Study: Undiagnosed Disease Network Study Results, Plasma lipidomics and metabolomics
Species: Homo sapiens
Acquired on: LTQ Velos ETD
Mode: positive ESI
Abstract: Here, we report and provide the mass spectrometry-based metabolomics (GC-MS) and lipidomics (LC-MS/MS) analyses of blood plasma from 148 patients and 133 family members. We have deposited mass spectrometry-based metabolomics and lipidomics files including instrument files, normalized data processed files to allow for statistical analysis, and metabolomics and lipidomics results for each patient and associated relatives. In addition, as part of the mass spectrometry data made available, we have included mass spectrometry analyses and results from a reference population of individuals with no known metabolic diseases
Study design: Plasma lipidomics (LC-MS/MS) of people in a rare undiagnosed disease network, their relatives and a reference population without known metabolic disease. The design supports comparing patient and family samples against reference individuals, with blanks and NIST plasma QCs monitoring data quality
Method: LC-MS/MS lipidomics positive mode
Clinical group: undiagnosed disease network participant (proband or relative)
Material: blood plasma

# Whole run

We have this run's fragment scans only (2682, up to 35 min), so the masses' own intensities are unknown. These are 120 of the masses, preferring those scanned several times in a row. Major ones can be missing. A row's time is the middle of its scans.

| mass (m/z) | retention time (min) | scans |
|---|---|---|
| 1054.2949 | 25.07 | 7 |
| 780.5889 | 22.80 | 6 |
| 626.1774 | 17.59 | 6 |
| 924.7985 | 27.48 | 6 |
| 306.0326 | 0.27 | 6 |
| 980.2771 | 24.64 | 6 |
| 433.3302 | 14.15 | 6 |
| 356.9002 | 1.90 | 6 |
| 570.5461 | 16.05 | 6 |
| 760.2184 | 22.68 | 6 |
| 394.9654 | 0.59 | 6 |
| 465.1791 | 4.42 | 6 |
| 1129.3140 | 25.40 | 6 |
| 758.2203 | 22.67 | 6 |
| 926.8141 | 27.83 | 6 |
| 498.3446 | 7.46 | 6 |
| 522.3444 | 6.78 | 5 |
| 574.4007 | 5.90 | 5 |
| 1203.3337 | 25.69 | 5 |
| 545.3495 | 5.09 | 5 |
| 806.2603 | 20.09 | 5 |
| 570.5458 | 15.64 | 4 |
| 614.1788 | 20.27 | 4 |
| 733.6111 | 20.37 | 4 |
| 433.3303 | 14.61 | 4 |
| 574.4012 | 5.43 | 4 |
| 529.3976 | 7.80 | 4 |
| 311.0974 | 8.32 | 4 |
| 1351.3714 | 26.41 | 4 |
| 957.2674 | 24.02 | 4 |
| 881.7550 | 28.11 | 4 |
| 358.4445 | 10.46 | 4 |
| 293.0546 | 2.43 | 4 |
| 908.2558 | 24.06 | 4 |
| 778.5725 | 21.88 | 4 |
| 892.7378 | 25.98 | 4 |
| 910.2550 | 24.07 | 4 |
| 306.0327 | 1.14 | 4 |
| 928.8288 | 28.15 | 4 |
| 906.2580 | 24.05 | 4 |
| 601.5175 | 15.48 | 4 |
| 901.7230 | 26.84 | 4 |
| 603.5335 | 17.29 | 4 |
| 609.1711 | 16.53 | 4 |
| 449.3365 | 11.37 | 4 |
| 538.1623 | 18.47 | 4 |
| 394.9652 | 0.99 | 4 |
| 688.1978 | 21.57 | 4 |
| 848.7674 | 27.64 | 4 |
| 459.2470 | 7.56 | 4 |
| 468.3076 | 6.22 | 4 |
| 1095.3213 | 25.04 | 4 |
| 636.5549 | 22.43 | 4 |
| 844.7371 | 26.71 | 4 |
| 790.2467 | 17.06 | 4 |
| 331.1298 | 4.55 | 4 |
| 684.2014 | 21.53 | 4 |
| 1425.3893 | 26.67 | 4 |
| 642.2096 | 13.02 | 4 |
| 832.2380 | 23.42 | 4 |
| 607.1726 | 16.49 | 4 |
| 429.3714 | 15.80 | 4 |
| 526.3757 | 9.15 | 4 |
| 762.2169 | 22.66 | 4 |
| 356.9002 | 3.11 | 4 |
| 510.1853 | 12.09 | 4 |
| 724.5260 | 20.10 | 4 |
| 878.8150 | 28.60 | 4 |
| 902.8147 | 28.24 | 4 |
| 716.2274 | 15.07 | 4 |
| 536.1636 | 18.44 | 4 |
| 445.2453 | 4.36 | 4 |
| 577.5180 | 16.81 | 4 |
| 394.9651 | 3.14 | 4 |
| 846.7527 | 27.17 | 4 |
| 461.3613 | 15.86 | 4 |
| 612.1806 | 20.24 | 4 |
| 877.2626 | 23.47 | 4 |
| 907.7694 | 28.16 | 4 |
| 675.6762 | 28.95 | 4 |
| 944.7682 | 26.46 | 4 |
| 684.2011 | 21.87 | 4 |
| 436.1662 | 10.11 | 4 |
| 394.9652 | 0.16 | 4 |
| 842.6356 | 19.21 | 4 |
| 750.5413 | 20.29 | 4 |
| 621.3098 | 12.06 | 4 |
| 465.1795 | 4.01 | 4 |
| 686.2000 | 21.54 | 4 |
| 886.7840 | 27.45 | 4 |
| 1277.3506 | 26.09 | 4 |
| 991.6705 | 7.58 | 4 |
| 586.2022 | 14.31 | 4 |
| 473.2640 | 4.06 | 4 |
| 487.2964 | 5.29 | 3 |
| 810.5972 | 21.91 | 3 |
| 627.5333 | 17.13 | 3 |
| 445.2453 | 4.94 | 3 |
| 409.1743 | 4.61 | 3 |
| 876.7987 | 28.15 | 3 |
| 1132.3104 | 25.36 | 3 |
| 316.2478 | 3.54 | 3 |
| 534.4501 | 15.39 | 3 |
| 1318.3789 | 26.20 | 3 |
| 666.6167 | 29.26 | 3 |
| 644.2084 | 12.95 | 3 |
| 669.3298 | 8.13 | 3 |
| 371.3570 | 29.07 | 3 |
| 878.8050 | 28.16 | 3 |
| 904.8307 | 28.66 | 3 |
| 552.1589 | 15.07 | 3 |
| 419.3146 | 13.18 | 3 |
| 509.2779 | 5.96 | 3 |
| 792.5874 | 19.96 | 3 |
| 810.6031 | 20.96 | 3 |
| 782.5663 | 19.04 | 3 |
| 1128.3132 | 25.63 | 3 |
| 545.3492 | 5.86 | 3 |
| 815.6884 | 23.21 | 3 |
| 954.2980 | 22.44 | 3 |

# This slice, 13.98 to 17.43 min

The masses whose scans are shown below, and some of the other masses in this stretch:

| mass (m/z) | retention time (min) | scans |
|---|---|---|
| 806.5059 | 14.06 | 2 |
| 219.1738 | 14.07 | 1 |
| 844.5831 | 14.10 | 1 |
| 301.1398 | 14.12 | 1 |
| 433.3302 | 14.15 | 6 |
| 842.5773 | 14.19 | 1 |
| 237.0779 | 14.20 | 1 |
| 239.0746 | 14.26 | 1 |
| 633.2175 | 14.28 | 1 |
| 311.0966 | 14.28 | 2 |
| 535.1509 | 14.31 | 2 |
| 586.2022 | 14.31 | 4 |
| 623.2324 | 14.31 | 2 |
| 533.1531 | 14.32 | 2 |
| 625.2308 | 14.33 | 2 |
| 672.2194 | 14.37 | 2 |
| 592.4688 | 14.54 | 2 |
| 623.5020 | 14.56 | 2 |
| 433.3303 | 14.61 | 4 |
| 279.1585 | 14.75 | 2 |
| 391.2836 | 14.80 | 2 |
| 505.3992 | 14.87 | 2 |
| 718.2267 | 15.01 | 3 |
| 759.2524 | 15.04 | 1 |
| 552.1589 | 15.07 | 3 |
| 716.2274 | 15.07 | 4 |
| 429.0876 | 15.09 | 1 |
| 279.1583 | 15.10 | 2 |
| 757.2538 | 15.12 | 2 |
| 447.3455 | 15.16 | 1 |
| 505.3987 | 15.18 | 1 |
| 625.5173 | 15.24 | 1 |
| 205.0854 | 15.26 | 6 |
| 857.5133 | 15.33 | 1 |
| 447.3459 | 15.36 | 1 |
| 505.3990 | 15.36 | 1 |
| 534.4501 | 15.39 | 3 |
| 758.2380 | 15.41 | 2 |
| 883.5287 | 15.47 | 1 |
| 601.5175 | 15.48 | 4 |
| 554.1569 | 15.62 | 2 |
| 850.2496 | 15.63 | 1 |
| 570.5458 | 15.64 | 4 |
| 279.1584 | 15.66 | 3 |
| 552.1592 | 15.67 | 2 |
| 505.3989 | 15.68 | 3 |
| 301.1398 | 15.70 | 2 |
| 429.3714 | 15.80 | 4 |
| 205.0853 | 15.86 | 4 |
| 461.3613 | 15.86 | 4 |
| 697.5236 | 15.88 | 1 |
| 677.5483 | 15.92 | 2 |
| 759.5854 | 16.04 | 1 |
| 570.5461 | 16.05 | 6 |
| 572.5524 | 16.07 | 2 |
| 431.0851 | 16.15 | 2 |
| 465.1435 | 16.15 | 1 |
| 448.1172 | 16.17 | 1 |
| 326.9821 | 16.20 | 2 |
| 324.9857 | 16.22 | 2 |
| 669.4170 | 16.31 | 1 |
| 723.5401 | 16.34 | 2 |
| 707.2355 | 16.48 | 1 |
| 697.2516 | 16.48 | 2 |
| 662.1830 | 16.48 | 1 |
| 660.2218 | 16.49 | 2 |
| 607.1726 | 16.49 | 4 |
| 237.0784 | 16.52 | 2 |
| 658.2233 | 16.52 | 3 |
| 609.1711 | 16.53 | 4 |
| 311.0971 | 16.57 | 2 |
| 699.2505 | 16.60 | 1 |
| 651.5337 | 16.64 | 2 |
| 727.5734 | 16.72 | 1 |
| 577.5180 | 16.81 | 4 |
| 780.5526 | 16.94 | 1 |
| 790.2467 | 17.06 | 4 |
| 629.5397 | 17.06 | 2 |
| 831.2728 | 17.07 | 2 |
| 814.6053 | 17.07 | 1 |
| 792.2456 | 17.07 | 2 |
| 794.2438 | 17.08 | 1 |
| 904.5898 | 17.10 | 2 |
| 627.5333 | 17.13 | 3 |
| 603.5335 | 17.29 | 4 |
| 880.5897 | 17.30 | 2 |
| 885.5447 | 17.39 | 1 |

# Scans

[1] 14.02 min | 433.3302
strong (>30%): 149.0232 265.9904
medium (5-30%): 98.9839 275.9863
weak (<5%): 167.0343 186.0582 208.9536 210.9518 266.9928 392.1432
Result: Likely formula C27H44O4 ([M+H]+, ion C27H45O4+). Estimated probability 0.77.
Ranked candidates for C27H44O4 [M+H]+:
  2-O-decyl 1-O-nonyl benzene-1,2-dicarboxylate, CCCCCCCCCCOC(=O)c1ccccc1C(=O)OCCCCCCCCC 10%
  not listed 90%
Assigned peaks:
  149.0232 C8H5O3+

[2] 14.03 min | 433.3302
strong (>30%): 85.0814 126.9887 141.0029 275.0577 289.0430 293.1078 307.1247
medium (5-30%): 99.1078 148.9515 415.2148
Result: Best ion formula, uncertain: C27H45O4+. Much of the strong signal is not assigned to this ion.

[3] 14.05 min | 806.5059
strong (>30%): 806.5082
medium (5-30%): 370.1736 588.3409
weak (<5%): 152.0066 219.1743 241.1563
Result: [M+Na]+ of C48H69N3O6; a weak lead is CC(C)Cc1cc(Cn2c(=O)n(Cc3cc(CC(C)C)c(O)c(C(C)(C)C)c3)c(=O)n(Cc3cc(CC(C)C)c(O)c(C(C)(C)C)c3)c2=O)cc(C(C)(C)C)c1O or something close to it. Estimated probability 0.51.
Assigned peaks:
  152.0066 C3H3N3NaO3+
  219.1743 C15H23O+
  241.1563 C15H22NaO+
  370.1736 C18H25N3NaO4+
  806.5082 precursor

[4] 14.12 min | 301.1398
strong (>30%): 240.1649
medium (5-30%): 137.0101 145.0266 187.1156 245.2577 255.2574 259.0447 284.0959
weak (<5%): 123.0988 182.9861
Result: Composition C16H22NaO4+; not identified further. This ion alone may not settle the call. Much of the strong signal is not assigned to this ion.

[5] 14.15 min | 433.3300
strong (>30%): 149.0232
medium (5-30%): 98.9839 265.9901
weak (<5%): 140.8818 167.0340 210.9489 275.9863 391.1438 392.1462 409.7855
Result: Likely formula C27H44O4 ([M+H]+, ion C27H45O4+). Estimated probability 0.77. Likely class: Benzene and substituted derivatives.
Ranked candidates for C27H44O4 [M+H]+:
  2-O-decyl 1-O-nonyl benzene-1,2-dicarboxylate, CCCCCCCCCCOC(=O)c1ccccc1C(=O)OCCCCCCCCC 10%
  not listed 90%
Assigned peaks:
  149.0232 C8H5O3+

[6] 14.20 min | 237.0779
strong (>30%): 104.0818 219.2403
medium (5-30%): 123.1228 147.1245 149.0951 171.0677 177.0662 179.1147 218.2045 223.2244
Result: Low-mass fragments fit 104.0818 C3H10N3O+. No formula scored well. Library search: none.

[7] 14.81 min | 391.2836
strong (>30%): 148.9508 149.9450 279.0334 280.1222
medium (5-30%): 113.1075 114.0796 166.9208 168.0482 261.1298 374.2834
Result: Best ion formula, uncertain: C24H39O4+. A better scan would help confirm this. Much of the strong signal is not assigned to this ion.

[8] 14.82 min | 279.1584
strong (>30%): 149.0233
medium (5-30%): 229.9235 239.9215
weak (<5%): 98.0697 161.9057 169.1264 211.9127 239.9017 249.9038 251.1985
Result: Likely formula C16H22O4 ([M+H]+, ion C16H23O4+). A better scan would help confirm this. Estimated probability 0.89.
Ranked candidates for C16H22O4 [M+H]+:
  Dibutyl phthalate, CCCCOC(=O)c1ccccc1C(=O)OCCCC 29%
  Octyl hydrogen phthalate, CCCCCCCCOC(=O)c1ccccc1C(=O)O 5%
  Diisobutyl phthalate, CC(C)COC(=O)c1ccccc1C(=O)OCC(C)C 4%
  not listed 62%
Assigned peaks:
  149.0233 C8H5O3+

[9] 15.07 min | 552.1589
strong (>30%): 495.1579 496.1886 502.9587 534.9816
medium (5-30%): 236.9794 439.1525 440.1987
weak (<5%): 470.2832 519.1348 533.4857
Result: Likely siloxane background ion. A better scan would help confirm this. Estimated probability 0.93.

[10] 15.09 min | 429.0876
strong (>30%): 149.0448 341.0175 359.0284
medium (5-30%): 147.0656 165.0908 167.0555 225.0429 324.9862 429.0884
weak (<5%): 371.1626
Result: Likely siloxane background ion. Estimated probability 0.95.

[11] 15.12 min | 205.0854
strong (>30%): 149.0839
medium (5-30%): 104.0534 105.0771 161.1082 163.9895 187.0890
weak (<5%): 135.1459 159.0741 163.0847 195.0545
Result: Composition C12H13O3+; not identified further. A better scan would help confirm this. Much of the strong signal is not assigned to this ion.

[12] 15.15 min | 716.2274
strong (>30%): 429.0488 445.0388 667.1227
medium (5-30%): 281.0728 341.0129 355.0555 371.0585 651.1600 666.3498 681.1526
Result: Likely siloxane background ion. A better scan would help confirm this. Estimated probability 0.93.

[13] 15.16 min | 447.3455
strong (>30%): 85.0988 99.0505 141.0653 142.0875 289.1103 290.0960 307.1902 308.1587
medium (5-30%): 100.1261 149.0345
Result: Best ion formula, uncertain: C28H47O4+. A better scan would help confirm this. Much of the strong signal is not assigned to this ion.

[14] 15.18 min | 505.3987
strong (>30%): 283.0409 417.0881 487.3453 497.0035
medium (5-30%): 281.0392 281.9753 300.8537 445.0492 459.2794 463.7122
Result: Best ion formula, uncertain: C30H53N2O4+. A better scan would help confirm this. Much of the strong signal is not assigned to this ion.

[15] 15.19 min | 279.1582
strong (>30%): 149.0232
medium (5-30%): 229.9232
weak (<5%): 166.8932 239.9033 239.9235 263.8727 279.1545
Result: Likely formula C16H22O4 ([M+H]+, ion C16H23O4+). Estimated probability 0.92.
Assigned peaks:
  149.0232 C8H5O3+

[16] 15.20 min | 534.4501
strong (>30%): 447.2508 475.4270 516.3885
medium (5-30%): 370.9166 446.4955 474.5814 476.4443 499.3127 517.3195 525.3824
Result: Best ion formula, uncertain: C33H60NO4+. A better scan would help confirm this. Much of the strong signal is not assigned to this ion.

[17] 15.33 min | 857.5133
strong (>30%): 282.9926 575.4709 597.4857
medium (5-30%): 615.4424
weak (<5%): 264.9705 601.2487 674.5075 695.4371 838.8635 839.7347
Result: Composition C43H79NaO13P+; not identified further. A better scan would help confirm this.

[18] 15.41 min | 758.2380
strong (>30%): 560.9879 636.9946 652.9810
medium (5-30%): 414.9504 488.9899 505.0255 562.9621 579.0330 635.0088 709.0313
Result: Likely siloxane background ion. A better scan would help confirm this. Estimated probability 0.93.

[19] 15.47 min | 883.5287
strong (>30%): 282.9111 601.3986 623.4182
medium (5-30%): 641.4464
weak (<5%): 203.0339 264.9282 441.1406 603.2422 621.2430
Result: Best ion formula, uncertain: C47H80O13P+. A better scan would help confirm this.

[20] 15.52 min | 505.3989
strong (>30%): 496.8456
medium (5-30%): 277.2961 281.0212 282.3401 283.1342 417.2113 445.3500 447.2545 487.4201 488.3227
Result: Best ion formula, uncertain: C30H53N2O4+. A better scan would help confirm this. Much of the strong signal is not assigned to this ion.

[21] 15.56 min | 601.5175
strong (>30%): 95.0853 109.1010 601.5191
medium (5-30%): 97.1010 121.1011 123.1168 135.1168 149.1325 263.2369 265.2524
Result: Likely formula C39H70O5 ([M+H-H2O]+, ion C39H69O4+). Estimated probability 0.84.
Assigned peaks:
  95.0853 C7H11+
  97.1010 C7H13+
  109.1010 C8H13+
  121.1011 C9H13+
  123.1168 C9H15+
  135.1168 C10H15+
  149.1325 C11H17+
  263.2369 C18H31O+
  265.2524 C18H33O+
  601.5191 precursor

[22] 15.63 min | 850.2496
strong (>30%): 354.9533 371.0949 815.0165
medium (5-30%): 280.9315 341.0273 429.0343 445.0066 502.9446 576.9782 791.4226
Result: Likely siloxane background ion. A better scan would help confirm this. Estimated probability 0.93.

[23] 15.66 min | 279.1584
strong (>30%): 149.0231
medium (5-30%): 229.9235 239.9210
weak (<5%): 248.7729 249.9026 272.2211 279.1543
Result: Likely formula C16H22O4 ([M+H]+, ion C16H23O4+). Estimated probability 0.92.
Assigned peaks:
  149.0231 C8H5O3+

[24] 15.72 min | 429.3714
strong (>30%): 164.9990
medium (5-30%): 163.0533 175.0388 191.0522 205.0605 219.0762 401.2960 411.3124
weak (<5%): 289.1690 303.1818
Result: Composition C29H49O2+; not identified further. A better scan would help confirm this. Much of the strong signal is not assigned to this ion.

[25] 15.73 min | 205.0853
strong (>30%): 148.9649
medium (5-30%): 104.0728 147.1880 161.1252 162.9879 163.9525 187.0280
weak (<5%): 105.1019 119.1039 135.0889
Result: Best ion formula, uncertain: C12H13O3+. A better scan would help confirm this. Much of the strong signal is not assigned to this ion.

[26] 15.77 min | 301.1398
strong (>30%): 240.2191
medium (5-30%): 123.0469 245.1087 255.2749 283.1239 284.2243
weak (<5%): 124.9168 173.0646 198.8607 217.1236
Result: Best ion formula, uncertain: C16H22NaO4+. A better scan would help confirm this. Much of the strong signal is not assigned to this ion.

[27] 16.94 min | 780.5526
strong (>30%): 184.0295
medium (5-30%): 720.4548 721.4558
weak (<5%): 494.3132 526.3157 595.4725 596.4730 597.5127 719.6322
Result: Best ion formula, uncertain: C44H79NO8P+. A better scan would help confirm this.

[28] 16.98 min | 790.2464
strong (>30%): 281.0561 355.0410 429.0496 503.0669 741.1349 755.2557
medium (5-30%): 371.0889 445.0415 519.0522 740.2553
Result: Likely siloxane background ion. A better scan would help confirm this. Estimated probability 0.93.

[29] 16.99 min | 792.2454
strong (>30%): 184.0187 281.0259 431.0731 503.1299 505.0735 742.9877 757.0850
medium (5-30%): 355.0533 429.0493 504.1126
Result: Likely siloxane background ion. A better scan would help confirm this. Estimated probability 0.91.

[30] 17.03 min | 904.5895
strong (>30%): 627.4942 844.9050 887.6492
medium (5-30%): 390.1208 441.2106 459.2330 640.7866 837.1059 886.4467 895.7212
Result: Best ion formula, uncertain: C47H87NO13P+. Much of the strong signal is not assigned to this ion.

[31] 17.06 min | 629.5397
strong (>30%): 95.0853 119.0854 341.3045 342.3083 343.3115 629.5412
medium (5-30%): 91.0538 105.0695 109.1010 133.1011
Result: Best ion formula, uncertain: C41H71O4+. Estimated probability 0.82. Likely class: Glycerolipids. What was isolated is the M+2 isotope of that ion.

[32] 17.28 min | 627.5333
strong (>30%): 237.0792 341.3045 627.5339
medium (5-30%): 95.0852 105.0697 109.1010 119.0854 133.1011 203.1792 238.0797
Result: Best ion formula, uncertain: C41H71O4+. Estimated probability 0.69.
Assigned peaks:
  95.0852 C7H11+
  105.0697 C8H9+
  109.1010 C8H13+
  119.0854 C9H11+
  133.1011 C10H13+
  203.1792 C15H23+
  341.3045 C21H41O3+
  627.5339 precursor

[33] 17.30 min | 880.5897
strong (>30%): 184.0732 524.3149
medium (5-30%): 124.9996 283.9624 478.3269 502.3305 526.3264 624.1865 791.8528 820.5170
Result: Best ion formula, uncertain: C45H87NO13P+. A better scan would help confirm this. Estimated probability 0.69.
Assigned peaks:
  124.9996 C2H6O4P+
  184.0732 C5H15NO4P+
  478.3269 C24H49NO6P+
  502.3305 C26H49NO6P+

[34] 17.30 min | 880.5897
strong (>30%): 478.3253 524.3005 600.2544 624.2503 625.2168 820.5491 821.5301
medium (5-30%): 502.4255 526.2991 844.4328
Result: Best ion formula, uncertain: C45H87NO13P+. A better scan would help confirm this.

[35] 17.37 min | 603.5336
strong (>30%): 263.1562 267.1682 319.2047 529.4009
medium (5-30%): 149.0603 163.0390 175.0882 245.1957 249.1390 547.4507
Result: Composition C39H71O4+; not identified further. A better scan would help confirm this. Much of the strong signal is not assigned to this ion.

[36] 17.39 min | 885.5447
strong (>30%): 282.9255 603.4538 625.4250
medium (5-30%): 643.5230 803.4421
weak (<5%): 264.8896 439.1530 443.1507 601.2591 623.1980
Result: Best ion formula, uncertain: C45H83NaO13P+. A better scan would help confirm this.

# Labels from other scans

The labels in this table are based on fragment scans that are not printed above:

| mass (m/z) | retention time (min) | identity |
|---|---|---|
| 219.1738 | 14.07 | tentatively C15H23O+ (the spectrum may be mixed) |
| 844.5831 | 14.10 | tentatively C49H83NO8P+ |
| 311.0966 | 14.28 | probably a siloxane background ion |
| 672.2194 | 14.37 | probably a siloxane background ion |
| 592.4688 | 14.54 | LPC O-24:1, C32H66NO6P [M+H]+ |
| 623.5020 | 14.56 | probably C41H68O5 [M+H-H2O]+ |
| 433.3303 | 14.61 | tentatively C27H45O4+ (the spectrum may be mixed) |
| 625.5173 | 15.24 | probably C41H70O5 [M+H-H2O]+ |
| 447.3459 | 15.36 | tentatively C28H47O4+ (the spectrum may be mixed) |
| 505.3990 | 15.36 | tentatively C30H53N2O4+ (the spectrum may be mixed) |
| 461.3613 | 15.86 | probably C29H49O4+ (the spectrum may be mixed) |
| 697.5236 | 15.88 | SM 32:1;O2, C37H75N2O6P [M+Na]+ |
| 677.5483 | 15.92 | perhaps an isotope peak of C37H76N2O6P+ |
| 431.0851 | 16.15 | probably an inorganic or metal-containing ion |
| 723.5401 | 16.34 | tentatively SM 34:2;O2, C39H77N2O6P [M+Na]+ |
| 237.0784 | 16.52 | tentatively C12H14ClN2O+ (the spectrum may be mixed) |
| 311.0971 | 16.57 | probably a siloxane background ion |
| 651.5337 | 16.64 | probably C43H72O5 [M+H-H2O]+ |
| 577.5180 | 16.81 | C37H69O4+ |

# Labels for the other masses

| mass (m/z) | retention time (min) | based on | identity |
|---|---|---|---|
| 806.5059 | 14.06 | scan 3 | tentatively CC(C)Cc1cc(Cn2c(=O)n(Cc3cc(CC(C)C)c(O)c(C(C)(C)C)c3)c(=O)n(Cc3cc(CC(C)C)c(O)c(C(C)(C)C)c3)c2=O)cc(C(C)(C)C)c1O or an isomer, C48H69N3O6 [M+Na]+, usually a lab contaminant |
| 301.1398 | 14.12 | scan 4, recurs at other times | probably C16H22NaO4+ (the spectrum may be mixed) (perhaps background, or a peak's tail) |
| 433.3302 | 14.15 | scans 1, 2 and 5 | probably C27H44O4 [M+H]+ |
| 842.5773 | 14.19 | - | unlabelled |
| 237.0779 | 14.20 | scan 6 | unlabelled |
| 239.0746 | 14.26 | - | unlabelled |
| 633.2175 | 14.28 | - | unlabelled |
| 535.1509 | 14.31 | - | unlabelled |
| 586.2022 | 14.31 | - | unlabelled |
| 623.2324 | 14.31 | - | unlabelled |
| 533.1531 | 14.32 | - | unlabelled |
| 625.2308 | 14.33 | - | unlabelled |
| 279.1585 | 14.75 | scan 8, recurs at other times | probably C16H22O4 [M+H]+ (perhaps background, or a peak's tail) |
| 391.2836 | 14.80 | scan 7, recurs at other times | tentatively C24H39O4+ (the spectrum may be mixed) (perhaps background, or a peak's tail) |
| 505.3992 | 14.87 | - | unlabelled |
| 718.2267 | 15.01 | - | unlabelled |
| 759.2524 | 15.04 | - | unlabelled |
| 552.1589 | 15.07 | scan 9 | probably a siloxane background ion |
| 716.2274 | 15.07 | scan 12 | probably a siloxane background ion |
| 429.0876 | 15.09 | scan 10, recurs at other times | probably a siloxane background ion (perhaps background, or a peak's tail) |
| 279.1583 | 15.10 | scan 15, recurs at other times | probably C16H22O4 [M+H]+ (perhaps background, or a peak's tail) |
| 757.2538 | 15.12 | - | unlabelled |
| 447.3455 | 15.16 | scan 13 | tentatively C28H47O4+ (the spectrum may be mixed) |
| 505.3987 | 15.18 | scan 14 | tentatively C30H53N2O4+ (the spectrum may be mixed) |
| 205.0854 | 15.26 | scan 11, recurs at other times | probably C12H13O3+ (the spectrum may be mixed) (perhaps background, or a peak's tail) |
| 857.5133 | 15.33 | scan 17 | probably C43H79NaO13P+ |
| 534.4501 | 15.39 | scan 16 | tentatively C33H60NO4+ (the spectrum may be mixed) |
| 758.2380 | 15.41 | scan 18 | probably a siloxane background ion |
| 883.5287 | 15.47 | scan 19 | tentatively C47H80O13P+ |
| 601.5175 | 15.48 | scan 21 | probably C39H70O5 [M+H-H2O]+ |
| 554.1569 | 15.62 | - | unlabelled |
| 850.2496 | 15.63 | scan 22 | probably a siloxane background ion |
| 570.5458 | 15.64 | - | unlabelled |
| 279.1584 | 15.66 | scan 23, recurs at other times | probably C16H22O4 [M+H]+ (perhaps background, or a peak's tail) |
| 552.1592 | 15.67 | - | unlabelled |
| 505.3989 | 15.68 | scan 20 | tentatively C30H53N2O4+ (the spectrum may be mixed) |
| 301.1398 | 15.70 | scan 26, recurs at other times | tentatively C16H22NaO4+ (the spectrum may be mixed) (perhaps background, or a peak's tail) |
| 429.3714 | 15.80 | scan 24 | probably C29H49O2+ (the spectrum may be mixed) |
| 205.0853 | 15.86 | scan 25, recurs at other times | tentatively C12H13O3+ (the spectrum may be mixed) (perhaps background, or a peak's tail) |
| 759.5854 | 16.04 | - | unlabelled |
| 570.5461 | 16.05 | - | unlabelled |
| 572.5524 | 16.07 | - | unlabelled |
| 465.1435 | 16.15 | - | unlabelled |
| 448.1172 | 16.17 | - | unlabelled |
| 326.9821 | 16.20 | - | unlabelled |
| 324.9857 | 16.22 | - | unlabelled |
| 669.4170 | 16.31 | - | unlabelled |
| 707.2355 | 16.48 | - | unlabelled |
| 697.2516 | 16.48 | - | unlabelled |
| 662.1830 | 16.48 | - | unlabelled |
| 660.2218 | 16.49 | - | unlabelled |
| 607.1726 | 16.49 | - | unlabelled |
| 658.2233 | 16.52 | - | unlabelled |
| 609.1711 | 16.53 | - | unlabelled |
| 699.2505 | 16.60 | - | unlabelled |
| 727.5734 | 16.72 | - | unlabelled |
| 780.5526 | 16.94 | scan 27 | tentatively C44H79NO8P+ |
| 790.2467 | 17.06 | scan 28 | probably a siloxane background ion |
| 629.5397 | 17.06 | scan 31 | perhaps an isotope peak of C41H71O4+ |
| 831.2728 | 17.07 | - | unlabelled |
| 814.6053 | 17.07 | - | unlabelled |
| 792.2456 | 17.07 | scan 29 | probably a siloxane background ion |
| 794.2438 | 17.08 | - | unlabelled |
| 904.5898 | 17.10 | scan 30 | tentatively C47H87NO13P+ (the spectrum may be mixed) |
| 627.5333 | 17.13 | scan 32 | tentatively C41H71O4+ |
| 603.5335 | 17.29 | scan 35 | probably C39H71O4+ (the spectrum may be mixed) |
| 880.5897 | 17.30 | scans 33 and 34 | tentatively C45H87NO13P+ |
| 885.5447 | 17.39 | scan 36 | tentatively C45H83NaO13P+ |